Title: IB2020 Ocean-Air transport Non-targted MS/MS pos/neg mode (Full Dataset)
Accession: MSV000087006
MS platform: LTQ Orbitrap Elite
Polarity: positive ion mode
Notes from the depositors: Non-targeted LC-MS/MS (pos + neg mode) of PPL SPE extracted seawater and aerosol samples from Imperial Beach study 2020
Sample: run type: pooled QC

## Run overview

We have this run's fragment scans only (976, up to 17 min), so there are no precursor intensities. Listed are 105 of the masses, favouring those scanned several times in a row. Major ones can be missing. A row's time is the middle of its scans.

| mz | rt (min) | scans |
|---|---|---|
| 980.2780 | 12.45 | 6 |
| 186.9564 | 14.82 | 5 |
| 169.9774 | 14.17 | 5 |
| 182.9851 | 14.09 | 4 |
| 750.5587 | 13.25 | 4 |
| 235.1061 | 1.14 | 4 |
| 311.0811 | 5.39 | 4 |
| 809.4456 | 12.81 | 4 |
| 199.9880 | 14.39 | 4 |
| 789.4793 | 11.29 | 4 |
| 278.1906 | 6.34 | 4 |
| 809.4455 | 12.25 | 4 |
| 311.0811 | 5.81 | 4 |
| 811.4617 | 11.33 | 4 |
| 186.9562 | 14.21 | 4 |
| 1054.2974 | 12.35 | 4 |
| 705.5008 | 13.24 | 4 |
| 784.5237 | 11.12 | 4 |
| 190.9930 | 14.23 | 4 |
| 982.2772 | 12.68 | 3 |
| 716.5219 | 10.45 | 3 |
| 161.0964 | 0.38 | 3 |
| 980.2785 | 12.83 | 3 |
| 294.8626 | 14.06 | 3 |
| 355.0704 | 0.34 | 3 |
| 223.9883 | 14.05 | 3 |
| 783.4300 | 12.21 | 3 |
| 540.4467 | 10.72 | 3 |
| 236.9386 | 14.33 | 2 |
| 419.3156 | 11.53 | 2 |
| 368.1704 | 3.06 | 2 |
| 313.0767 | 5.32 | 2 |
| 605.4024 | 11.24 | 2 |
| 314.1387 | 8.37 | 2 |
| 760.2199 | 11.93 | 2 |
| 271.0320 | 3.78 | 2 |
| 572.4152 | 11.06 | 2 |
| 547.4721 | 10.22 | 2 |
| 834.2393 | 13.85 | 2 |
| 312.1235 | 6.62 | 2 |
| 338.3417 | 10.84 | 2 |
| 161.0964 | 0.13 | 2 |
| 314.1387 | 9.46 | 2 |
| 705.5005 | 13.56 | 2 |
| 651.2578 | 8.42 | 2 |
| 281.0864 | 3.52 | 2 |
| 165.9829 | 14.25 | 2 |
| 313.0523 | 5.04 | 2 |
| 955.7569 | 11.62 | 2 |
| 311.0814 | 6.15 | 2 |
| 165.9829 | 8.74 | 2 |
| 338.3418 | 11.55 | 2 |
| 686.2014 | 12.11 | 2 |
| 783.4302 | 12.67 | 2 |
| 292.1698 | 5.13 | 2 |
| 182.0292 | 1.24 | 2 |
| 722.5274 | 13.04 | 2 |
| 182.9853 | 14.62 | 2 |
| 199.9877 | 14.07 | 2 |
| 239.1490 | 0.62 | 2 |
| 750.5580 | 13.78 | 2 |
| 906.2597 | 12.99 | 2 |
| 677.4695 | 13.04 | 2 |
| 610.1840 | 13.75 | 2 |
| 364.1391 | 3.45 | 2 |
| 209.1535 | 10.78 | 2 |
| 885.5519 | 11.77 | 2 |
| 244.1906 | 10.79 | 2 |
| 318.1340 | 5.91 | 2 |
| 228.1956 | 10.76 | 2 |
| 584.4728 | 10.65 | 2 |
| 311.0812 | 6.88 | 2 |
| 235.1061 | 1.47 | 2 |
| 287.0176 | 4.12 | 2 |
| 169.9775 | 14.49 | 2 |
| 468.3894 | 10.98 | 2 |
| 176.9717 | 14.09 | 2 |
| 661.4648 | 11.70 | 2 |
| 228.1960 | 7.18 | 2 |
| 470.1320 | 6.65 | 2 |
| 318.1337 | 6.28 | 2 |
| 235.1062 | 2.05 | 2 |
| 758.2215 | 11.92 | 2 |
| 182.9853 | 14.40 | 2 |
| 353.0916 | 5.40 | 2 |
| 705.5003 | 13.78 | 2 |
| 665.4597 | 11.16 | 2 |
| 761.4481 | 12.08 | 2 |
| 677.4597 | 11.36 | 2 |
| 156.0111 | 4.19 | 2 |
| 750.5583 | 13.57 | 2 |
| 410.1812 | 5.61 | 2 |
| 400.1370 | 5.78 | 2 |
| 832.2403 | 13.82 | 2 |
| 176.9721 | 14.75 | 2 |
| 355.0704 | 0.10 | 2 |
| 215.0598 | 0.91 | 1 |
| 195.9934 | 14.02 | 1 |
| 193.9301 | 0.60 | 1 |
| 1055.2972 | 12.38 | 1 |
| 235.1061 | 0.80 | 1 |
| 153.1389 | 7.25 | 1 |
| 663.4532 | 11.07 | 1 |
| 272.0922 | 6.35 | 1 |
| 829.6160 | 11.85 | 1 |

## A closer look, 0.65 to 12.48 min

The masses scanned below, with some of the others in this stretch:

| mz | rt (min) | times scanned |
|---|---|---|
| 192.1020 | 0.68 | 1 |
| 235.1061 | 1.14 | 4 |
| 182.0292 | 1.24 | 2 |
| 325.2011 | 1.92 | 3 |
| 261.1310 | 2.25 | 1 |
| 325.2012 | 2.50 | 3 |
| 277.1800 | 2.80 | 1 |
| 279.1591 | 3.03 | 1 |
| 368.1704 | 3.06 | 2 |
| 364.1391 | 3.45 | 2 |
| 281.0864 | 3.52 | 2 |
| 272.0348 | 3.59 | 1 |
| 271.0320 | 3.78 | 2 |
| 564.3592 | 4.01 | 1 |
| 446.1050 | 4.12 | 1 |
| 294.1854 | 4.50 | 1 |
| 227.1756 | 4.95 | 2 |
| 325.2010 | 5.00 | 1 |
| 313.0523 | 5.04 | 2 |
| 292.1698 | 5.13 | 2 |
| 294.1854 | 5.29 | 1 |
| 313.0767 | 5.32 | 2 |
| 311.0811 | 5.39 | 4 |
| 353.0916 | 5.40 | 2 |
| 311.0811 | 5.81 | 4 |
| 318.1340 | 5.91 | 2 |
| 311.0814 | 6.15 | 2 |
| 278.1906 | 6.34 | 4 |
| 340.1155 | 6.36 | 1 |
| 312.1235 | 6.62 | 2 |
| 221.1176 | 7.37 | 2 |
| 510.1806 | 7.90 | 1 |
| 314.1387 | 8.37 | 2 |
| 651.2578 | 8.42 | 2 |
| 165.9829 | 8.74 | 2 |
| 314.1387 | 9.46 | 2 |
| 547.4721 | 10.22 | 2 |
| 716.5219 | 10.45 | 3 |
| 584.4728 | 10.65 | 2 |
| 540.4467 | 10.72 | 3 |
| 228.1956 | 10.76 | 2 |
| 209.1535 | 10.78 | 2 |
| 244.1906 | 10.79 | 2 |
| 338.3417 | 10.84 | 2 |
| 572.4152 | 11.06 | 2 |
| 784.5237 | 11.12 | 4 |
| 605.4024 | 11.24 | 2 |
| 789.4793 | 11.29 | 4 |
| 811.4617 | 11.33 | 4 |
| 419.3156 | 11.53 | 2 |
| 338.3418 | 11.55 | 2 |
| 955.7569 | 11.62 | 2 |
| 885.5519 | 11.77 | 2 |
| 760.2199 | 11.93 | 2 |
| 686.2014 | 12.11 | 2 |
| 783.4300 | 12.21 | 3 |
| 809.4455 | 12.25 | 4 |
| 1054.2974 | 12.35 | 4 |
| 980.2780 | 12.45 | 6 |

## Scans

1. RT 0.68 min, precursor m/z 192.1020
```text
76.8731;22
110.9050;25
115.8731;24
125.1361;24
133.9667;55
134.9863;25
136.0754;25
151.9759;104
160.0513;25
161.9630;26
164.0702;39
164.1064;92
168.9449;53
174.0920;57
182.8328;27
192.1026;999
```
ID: Tentative composition C11H14NO2+.

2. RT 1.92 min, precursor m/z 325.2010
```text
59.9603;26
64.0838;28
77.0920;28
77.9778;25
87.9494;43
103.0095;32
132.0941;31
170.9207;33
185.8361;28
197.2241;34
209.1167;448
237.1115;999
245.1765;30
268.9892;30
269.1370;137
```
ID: C18H29O5+; most likely C18H28O5 as [M+H]+. No structure assigned. A better scan would help confirm this.
Peak assignments:
  m/z 209.1167 C12H17O3+
  m/z 237.1115 C13H17O4+ (C5H12O lost)
  m/z 269.1370 C14H21O5+ (C4H8 lost)

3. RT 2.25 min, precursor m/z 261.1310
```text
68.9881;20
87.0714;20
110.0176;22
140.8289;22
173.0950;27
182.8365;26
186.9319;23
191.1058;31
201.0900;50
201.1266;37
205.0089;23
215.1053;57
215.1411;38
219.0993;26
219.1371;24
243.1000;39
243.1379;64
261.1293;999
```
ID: Tentative composition C10H22NaO6+. This ion alone may not settle the call.

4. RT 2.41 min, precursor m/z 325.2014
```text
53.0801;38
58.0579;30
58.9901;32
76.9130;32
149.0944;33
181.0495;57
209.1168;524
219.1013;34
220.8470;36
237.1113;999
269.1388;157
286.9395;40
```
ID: Precursor loses C4H8 to 269.1388. Tentative formulas, best first: C18H29O5+ 0.71. If right, neutral C18H28O5, [M+H]+. Assuming C18H29O5+: fragment formulas: 237.1113 C13H17O4+, 209.1168 C12H17O3+, 181.0495 C9H9O4+. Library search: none.

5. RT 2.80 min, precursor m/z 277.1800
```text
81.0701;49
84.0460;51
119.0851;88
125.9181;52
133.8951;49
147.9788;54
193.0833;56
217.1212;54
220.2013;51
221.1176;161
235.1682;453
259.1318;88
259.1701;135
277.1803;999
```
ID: Tentative composition C17H25O3+.

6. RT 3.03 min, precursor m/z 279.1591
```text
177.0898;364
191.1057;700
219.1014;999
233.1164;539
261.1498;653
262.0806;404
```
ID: Ion formula C16H23O4+; adduct and structure open.
Peak assignments:
  m/z 177.0898 C11H13O2+
  m/z 191.1057 C12H15O2+ (C4H8O2 lost)
  m/z 219.1014 C13H15O3+ (C3H8O lost)
  m/z 233.1164 C14H17O3+ (C2H6O lost)

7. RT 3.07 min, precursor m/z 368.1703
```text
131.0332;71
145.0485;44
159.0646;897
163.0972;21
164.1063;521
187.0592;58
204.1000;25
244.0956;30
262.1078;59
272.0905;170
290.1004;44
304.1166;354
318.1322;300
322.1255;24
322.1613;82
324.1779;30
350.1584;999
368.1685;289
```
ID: C18H26NO7+; most likely C18H25NO7 as [M+H]+. No structure assigned.
Peak assignments:
  m/z 131.0332 C5H7O4+
  m/z 145.0485 C6H9O4+
  m/z 159.0646 C7H11O4+
  m/z 164.1063 C10H14NO+
  m/z 187.0592 C8H11O5+
  m/z 272.0905 C15H14NO4+
  m/z 290.1004 C15H16NO5+
  m/z 304.1166 C16H18NO5+
  m/z 318.1322 C17H20NO5+
  m/z 350.1584 C18H24NO6+ (H2O lost)
  m/z 368.1685 precursor

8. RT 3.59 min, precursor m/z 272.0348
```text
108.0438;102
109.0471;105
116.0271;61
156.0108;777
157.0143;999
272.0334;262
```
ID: Tentative composition C12H11NNaO3S+.
Peak assignments:
  m/z 108.0438 C6H6NO+
  m/z 156.0108 C6H6NO2S+
  m/z 272.0334 precursor
Chance of each structure for C12H11NO3S [M+Na]+:
  phenyl 4-aminobenzenesulfonate, Nc1ccc(S(=O)(=O)Oc2ccccc2)cc1: 42%
  other: 58%

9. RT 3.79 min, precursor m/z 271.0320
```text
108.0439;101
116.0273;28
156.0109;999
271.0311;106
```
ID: C9H10N4O2S2, seen as [M+H]+; assigned to sulfamethizole, Cc1nnc(NS(=O)(=O)c2ccc(N)cc2)s1.
Peak assignments:
  m/z 108.0439 C6H6NO+
  m/z 156.0109 C6H6NO2S+ (*S(=O)(=O)c1ccc(N)cc1)
  m/z 271.0311 precursor
Chance of each structure for C9H10N4O2S2 [M+H]+:
  sulfamethizole, Cc1nnc(NS(=O)(=O)c2ccc(N)cc2)s1: 93%
  other: 7%

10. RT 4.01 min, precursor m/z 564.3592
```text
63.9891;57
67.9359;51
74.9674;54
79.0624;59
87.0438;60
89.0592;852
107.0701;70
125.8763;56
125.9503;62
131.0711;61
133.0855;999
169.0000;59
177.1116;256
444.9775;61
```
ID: C24H50O13, seen as [M+NH4]+; assigned to dodecaethylene glycol, OCCOCCOCCOCCOCCOCCOCCOCCOCCOCCOCCOCCO. Class: Organooxygen compounds.
Peak assignments:
  m/z 87.0438 C4H7O2+
  m/z 89.0592 C4H9O2+ (*CCOCCO)
  m/z 107.0701 C4H11O3+ (*OCCOCCO)
  m/z 133.0855 C6H13O3+ (*CCOCCOCCO)
  m/z 177.1116 C8H17O4+ (*CCOCCOCCOCCO)
Chance of each structure for C24H50O13 [M+NH4]+:
  dodecaethylene glycol, OCCOCCOCCOCCOCCOCCOCCOCCOCCOCCOCCOCCO: 95%
  other: 5%

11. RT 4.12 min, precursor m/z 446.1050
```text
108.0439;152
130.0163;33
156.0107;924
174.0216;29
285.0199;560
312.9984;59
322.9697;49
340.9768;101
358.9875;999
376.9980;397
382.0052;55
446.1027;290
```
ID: Small ions: 108.0439 C6H6NO+. Tentative formulas, best first: C17H24N3O7S2+ 0.17; C25H20NO5S+ 0.11. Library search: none.

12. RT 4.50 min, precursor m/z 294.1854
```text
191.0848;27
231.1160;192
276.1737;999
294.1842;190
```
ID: C20H24NO+; most likely C20H23NO as [M+H]+. No structure assigned.
Peak assignments:
  m/z 231.1160 C18H15+
  m/z 276.1737 C20H22N+ (H2O lost)
  m/z 294.1842 precursor
Chance of each structure for C20H23NO [M+H]+:
  E-10-Hydroxyamitriptyline, CN(C)CCC=C1c2ccccc2CC(O)c2ccccc21: 49%
  CN(C)CCCC1(O)c2ccccc2C=Cc2ccccc21: 15%
  CN(C)CCCC1(O)C=c2ccccc2=Cc2ccccc21: 10%
  other: 26%

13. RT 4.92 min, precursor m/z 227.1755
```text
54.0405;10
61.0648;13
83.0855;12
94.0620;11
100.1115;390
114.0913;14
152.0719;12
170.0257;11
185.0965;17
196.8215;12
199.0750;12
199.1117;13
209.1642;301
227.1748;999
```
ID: Ion formula C12H23N2O2+; adduct and structure open.
Peak assignments:
  m/z 100.1115 C6H14N+
  m/z 209.1642 C12H21N2O+ (H2O lost)
  m/z 227.1748 precursor

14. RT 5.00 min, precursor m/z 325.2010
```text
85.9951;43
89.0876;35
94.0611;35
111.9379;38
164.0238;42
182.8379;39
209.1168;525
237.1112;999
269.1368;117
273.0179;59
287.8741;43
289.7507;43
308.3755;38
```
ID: Precursor loses C4H8 to 269.1368. Tentative formulas, best first: C18H29O5+ 0.66. If right, neutral C18H28O5, [M+H]+. Assuming C18H29O5+: peaks explained: 269.1368 C14H21O5+, 237.1112 C13H17O4+, 209.1168 C12H17O3+. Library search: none.

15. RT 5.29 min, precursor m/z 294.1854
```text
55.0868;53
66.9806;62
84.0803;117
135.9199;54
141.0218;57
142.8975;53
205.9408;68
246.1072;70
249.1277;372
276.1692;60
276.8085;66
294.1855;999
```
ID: C20H24NO+; most likely C20H23NO as [M+H]+. No structure assigned.

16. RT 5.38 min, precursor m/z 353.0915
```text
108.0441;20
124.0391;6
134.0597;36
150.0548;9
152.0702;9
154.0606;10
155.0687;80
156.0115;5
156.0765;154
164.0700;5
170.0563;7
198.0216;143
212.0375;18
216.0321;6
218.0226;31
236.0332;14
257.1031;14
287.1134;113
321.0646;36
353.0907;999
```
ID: Putatively N4-Acetylsulfadimethoxine (C14H16N4O5S, [M+H]+): COc1cc(OC)nc(NS(=O)(=O)c2ccc(NC(C)=O)cc2)n1. (Benzene and substituted derivatives).
Peak assignments:
  m/z 108.0441 C6H6NO+
  m/z 134.0597 C8H8NO+ (*c1ccc(NC(C)=O)cc1)
  m/z 150.0548 C8H8NO2+
  m/z 154.0606 C6H8N3O2+ (*Nc1nc(OC)cc(OC)n1)
  m/z 156.0765 C6H10N3O2+ (*Nc1nc(OC)cc(OC)n1)
  m/z 164.0700 C9H10NO2+
  m/z 198.0216 C8H8NO3S+ (*S(=O)(=O)c1ccc(NC(C)=O)cc1)
  m/z 212.0375 C9H10NO3S+
  m/z 218.0226 C6H8N3O4S+ (*S(=O)(=O)Nc1nc(OC)cc(OC)n1)
  m/z 257.1031 C13H13N4O2+ (CH4O3S lost)
  m/z 287.1134 C14H15N4O3+ (H2O2S lost)
  m/z 321.0646 C13H13N4O4S+ (CH4O lost)
  m/z 353.0907 precursor

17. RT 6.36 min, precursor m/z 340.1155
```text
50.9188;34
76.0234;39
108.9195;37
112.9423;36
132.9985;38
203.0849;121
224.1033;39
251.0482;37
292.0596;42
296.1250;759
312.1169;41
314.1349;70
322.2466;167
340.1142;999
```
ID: Tentative composition C17H19NNaO5+.
Peak assignments:
  m/z 203.0849 C16H11+
  m/z 224.1033 C13H15NNaO+
  m/z 296.1250 C16H19NNaO3+ (CO2 lost)
  m/z 340.1142 precursor

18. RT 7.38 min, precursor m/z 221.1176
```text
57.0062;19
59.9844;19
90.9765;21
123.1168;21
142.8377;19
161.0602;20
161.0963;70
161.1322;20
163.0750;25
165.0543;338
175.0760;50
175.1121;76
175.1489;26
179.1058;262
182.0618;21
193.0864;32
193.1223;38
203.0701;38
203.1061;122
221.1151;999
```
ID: C13H17O3+; most likely C13H16O3 as [M+H]+. No structure assigned.
Peak assignments:
  m/z 123.1168 C9H15+ (C4H2O3 lost)
  m/z 161.0963 C11H13O+ (C2H4O2 lost)
  m/z 163.0750 C10H11O2+ (C3H6O lost)
  m/z 165.0543 C9H9O3+ (C4H8 lost)
  m/z 179.1058 C11H15O2+ (C2H2O lost)
  m/z 193.1223 C12H17O2+ (CO lost)
  m/z 203.1061 C13H15O2+ (H2O lost)
  m/z 221.1151 precursor

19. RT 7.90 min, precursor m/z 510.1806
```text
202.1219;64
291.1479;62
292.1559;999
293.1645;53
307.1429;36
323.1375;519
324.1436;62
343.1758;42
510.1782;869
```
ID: No formula scored well. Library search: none.

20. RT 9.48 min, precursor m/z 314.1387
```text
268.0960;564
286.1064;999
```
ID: [M+H]+ of C18H19NO4; a weak lead is Coumarin 314, CCOC(=O)c1cc2cc3c4c(c2oc1=O)CCCN4CCC3 or something close to it.
Peak assignments:
  m/z 268.0960 C16H14NO3+ (C2H6O lost)
  m/z 286.1064 C16H16NO4+ (C2H4 lost)
Chance of each structure for C18H19NO4 [M+H]+:
  Coumarin 314, CCOC(=O)c1cc2cc3c4c(c2oc1=O)CCCN4CCC3: 49%
  other: 51%

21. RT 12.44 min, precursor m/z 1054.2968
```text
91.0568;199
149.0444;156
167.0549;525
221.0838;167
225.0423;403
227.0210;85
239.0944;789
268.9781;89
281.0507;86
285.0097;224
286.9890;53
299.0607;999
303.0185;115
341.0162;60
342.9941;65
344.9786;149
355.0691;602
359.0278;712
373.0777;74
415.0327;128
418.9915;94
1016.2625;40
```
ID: Likely siloxane background ion.

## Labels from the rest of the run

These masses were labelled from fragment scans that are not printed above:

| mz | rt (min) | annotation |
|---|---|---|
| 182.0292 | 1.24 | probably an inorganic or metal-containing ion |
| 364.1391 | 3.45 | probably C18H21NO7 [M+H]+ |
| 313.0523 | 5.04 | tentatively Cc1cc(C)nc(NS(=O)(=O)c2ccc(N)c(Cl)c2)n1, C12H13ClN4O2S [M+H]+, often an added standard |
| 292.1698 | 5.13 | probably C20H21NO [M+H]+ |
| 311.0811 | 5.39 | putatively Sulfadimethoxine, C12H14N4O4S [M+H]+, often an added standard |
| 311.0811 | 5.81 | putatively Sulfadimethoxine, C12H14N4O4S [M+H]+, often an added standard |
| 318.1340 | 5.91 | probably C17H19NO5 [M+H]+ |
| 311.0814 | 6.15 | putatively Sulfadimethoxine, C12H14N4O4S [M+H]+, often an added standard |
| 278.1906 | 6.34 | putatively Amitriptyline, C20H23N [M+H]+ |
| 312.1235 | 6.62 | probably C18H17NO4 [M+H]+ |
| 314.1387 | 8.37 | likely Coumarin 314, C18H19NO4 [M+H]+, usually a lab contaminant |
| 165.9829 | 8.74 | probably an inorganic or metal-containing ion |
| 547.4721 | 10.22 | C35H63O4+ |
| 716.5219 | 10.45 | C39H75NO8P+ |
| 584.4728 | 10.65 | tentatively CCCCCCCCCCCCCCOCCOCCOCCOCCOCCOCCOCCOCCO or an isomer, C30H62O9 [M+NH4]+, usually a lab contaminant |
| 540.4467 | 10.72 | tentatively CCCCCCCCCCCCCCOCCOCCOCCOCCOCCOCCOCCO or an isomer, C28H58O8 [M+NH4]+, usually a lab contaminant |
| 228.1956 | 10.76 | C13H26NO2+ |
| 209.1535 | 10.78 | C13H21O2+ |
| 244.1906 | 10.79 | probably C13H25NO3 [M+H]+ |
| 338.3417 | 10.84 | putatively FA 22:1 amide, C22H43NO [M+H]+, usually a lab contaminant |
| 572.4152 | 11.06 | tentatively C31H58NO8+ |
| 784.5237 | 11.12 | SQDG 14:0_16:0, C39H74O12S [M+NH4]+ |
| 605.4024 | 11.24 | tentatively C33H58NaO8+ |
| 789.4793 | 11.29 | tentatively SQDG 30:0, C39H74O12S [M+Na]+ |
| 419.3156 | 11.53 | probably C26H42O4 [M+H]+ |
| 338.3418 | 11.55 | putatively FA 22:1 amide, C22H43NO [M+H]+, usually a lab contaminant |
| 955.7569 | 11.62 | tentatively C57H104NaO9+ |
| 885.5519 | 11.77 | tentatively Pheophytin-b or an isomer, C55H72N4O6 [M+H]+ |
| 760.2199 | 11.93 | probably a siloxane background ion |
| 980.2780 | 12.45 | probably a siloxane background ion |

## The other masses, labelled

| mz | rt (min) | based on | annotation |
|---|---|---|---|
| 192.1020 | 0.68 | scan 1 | tentatively C11H14NO2+ |
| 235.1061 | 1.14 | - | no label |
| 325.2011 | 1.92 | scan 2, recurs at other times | probably C18H28O5 [M+H]+ (perhaps background, or a peak's tail) |
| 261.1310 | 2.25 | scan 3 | tentatively C10H22NaO6+ |
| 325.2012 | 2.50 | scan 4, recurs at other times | no label (perhaps background, or a peak's tail) |
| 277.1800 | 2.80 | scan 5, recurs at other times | tentatively C17H25O3+ (perhaps background, or a peak's tail) |
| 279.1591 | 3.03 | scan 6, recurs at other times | C16H23O4+ (perhaps background, or a peak's tail) |
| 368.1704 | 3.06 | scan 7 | probably C18H25NO7 [M+H]+ |
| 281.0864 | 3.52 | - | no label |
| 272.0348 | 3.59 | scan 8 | tentatively C12H11NNaO3S+ |
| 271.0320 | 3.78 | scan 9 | sulfamethizole, C9H10N4O2S2 [M+H]+, often an added standard |
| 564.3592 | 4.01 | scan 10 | dodecaethylene glycol, C24H50O13 [M+NH4]+, usually a lab contaminant |
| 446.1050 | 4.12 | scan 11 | no label |
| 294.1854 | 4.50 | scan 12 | probably C20H23NO [M+H]+ |
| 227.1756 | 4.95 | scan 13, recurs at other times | C12H23N2O2+ (perhaps background, or a peak's tail) |
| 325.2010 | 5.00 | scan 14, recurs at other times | no label (perhaps background, or a peak's tail) |
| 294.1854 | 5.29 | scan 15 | probably C20H23NO [M+H]+ |
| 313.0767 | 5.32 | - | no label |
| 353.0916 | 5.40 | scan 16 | putatively N4-Acetylsulfadimethoxine, C14H16N4O5S [M+H]+ |
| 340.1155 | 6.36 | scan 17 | tentatively C17H19NNaO5+ |
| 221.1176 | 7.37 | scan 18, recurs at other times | probably C13H16O3 [M+H]+ (perhaps background, or a peak's tail) |
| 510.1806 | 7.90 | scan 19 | no label |
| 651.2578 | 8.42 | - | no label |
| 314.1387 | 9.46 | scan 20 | tentatively Coumarin 314 or an isomer, C18H19NO4 [M+H]+, usually a lab contaminant |
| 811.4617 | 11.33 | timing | probably [M+2Na-H]+ of the molecule that gives 789.4793 (tentatively SQDG 30:0) |
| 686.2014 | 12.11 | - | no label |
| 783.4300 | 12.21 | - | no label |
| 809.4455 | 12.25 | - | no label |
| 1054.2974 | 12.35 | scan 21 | probably a siloxane background ion |

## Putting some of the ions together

- At 11.29 min, 2 masses probably come from one molecule, tentatively SQDG 30:0 (C39H74O12S): 789.4793 [M+Na]+ and 811.4617 [M+2Na-H]+.